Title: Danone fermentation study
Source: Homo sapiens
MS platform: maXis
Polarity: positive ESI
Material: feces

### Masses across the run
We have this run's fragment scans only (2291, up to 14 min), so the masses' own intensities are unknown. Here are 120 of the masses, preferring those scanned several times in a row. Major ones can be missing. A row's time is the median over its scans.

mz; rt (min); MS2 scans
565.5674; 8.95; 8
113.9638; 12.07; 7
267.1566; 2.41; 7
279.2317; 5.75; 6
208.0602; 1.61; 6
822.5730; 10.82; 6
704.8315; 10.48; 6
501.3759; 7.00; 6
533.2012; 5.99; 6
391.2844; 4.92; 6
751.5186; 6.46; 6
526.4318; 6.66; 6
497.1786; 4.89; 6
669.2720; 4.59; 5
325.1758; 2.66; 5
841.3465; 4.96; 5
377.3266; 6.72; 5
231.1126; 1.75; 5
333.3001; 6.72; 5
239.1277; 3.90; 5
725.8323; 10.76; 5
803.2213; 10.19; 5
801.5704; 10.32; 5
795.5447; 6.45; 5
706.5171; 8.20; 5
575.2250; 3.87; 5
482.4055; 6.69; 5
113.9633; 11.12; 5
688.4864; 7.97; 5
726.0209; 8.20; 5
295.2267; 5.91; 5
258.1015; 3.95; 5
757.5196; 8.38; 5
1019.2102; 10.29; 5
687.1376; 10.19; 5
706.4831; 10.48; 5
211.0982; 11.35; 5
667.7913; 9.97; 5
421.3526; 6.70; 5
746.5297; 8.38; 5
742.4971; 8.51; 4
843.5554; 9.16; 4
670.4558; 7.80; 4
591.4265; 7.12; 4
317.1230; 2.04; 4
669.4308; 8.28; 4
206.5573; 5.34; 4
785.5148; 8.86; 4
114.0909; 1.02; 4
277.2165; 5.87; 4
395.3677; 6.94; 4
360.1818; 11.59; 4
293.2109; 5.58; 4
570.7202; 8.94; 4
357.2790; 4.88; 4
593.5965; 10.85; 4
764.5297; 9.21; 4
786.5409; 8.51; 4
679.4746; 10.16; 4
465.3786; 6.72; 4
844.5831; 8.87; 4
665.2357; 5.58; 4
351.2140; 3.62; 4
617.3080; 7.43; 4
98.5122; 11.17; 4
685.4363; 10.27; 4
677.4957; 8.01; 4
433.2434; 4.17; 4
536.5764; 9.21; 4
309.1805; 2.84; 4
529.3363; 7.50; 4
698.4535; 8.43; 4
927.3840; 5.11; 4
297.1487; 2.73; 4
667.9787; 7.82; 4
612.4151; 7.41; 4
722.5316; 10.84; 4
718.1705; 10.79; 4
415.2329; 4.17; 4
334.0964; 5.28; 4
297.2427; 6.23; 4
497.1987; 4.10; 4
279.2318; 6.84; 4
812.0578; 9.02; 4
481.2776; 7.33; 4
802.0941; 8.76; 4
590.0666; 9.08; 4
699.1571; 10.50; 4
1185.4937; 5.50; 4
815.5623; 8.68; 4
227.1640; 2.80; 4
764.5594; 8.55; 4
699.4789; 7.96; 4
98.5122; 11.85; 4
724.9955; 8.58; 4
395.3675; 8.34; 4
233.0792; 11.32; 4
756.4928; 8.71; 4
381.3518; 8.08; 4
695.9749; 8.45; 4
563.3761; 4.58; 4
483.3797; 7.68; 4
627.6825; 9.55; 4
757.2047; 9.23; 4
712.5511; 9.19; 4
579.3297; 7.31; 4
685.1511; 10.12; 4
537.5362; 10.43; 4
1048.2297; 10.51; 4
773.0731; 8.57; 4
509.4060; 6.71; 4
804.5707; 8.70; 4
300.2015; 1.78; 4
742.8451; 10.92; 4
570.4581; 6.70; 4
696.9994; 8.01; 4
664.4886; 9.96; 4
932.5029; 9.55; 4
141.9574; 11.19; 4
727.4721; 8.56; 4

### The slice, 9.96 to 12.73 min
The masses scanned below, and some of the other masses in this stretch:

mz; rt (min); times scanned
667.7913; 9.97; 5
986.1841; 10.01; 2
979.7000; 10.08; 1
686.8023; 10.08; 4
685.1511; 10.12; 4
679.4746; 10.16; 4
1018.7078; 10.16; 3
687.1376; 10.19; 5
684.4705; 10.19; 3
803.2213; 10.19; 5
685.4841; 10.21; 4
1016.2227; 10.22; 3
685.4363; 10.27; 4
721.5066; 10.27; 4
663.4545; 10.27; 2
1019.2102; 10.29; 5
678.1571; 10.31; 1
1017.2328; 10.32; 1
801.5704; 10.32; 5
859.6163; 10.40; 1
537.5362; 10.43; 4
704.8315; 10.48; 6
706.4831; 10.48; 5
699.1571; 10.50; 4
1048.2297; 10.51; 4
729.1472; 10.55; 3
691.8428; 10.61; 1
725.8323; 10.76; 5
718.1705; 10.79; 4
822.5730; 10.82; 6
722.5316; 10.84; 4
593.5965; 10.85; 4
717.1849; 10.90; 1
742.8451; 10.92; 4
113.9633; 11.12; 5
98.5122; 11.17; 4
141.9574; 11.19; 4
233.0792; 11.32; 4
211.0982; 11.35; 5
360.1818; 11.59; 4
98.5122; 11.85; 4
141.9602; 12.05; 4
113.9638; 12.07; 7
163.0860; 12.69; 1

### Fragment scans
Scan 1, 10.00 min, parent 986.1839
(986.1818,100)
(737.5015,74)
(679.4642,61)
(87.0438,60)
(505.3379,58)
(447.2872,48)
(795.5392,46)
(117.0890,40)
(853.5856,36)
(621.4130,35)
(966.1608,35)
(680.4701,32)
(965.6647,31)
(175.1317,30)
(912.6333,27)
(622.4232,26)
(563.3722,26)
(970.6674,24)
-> Low-mass fragments fit 87.0438 C4H7O2+.

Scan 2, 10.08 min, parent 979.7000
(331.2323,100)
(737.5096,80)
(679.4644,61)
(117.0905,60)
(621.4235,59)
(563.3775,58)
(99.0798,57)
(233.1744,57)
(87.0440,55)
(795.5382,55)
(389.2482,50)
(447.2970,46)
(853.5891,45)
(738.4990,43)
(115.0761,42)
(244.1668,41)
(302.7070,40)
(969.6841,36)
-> Low-mass fragments fit 117.0905 C6H13O2+, 99.0798 C6H11O+, 87.0440 C4H7O2+.

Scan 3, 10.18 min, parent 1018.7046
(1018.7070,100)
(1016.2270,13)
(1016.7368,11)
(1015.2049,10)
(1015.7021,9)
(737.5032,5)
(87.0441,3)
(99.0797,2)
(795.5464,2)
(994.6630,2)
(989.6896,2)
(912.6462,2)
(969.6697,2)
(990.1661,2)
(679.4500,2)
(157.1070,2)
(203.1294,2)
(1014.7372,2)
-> Low-mass fragments fit 87.0441 C4H7O2+.

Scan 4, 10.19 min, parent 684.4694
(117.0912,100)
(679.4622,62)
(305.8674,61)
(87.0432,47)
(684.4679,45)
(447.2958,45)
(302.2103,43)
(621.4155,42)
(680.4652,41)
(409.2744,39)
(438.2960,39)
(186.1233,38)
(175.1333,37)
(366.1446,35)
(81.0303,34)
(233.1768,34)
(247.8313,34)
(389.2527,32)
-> Low-mass fragments fit 117.0912 C6H13O2+.

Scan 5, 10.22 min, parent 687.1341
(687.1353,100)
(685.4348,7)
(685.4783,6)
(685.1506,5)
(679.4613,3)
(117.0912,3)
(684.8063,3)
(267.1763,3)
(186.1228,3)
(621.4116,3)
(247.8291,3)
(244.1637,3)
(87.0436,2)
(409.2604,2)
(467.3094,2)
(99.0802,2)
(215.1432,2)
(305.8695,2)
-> Low-mass fragments fit 117.0912 C6H13O2+, 99.0802 C6H11O+, 87.0436 C4H7O2+.

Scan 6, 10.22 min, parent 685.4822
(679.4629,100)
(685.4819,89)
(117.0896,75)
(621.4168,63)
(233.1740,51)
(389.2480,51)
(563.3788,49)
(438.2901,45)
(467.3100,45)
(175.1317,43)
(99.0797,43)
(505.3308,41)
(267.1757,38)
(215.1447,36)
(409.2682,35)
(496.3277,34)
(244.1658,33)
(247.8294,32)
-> Low-mass fragments fit 99.0797 C6H11O+.

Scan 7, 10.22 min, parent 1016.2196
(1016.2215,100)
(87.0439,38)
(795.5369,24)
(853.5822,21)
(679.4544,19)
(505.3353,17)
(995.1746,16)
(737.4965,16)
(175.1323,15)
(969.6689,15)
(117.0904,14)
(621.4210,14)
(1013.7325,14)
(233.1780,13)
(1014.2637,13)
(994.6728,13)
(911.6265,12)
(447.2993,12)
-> Low-mass fragments fit 117.0904 C6H13O2+, 87.0439 C4H7O2+.

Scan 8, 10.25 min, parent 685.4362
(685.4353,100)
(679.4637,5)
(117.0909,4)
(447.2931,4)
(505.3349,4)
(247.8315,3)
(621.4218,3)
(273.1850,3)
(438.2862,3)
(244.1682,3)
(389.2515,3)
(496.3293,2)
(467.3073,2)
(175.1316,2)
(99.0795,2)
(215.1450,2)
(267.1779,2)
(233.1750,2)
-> Best ion formula, uncertain: C42H63NaO4P+. Another ion of the same compound would help confirm this.

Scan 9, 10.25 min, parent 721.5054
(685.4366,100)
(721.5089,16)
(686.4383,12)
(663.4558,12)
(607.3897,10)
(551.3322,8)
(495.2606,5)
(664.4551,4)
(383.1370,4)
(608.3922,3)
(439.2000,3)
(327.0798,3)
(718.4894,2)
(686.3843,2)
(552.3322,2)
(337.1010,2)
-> Best ion formula, uncertain: C44H70N2O4P+. Another ion of the same compound would help confirm this. Much of the strong signal is not assigned to this ion.

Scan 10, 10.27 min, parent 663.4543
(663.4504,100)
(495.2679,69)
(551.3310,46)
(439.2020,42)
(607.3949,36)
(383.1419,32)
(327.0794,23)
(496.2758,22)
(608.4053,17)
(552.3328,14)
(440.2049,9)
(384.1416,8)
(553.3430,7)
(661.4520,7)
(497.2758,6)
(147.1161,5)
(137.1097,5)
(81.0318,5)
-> Ion formula C42H64O4P+; adduct and structure open. A better scan would help confirm this.

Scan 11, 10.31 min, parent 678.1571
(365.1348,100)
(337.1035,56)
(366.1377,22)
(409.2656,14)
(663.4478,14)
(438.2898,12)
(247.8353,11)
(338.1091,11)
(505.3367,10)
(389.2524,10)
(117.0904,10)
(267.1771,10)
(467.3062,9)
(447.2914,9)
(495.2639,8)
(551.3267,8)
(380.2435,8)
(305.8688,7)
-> Low-mass fragments fit 117.0904 C6H13O2+.

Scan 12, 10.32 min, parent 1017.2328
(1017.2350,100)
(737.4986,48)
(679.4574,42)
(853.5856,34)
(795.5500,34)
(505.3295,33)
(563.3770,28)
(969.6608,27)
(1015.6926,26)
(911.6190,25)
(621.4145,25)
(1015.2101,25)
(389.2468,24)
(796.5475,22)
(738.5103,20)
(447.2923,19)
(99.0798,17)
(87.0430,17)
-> Low-mass fragments fit 99.0798 C6H11O+.

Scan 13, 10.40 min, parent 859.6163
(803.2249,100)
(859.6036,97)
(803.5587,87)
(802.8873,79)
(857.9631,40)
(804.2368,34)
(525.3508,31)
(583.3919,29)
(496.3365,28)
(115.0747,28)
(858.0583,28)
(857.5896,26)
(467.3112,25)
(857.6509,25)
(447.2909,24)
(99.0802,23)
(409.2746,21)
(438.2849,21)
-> Low-mass fragments fit 115.0747 C6H11O2+, 99.0802 C6H11O+.

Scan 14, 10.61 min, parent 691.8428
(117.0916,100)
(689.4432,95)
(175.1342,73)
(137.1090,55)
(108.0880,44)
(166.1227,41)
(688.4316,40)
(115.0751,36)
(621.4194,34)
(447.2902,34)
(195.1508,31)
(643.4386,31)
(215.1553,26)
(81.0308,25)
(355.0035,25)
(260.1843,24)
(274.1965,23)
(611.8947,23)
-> Low-mass fragments fit 166.1227 C10H16NO+, 115.0751 C6H11O2+.

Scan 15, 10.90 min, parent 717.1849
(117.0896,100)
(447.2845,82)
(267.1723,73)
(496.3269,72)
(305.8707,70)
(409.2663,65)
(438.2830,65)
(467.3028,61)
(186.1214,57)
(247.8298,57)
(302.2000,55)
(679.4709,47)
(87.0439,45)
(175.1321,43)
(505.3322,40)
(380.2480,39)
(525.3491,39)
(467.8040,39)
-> Low-mass fragments fit 87.0439 C4H7O2+.

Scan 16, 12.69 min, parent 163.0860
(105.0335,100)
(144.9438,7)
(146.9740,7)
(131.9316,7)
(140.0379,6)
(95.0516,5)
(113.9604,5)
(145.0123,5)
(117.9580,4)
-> Ion C9H11N2O+, likely [M+H]+ of C9H10N2O; structure open. A better scan would help confirm this.
Peaks:
- 105.0335 = C7H5O+ (C2H6N2 lost)

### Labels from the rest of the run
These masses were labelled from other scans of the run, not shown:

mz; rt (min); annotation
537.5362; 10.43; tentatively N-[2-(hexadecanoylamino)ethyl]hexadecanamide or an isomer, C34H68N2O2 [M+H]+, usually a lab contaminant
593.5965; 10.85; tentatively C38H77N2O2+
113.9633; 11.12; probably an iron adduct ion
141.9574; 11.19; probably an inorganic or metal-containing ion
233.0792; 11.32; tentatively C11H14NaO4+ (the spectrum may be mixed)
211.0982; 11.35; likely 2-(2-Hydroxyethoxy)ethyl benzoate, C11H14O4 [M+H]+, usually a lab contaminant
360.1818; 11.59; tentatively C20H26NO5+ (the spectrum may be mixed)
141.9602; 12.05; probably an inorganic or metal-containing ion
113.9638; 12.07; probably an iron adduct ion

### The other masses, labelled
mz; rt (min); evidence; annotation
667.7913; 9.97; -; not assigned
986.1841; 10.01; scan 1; not assigned
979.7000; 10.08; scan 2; not assigned
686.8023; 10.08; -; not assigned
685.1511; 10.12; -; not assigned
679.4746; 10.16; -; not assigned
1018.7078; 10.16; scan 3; not assigned
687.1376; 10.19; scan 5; not assigned
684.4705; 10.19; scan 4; not assigned
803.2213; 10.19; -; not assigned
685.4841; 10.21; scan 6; not assigned
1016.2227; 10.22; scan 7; not assigned
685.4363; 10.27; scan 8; tentatively C42H63NaO4P+
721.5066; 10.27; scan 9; tentatively C44H70N2O4P+ (the spectrum may be mixed)
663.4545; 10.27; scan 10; probably C42H64O4P+
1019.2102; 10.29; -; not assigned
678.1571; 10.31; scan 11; not assigned
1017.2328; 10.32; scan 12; not assigned
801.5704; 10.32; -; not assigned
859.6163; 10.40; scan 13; not assigned
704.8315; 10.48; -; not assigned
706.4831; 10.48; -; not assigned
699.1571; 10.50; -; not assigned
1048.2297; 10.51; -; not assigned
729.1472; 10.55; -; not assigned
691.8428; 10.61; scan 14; not assigned
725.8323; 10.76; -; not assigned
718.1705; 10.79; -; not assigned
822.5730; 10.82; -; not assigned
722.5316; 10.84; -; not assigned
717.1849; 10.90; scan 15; not assigned
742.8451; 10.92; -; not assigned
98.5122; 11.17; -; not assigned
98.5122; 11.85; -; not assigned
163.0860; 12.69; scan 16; probably C9H10N2O [M+H]+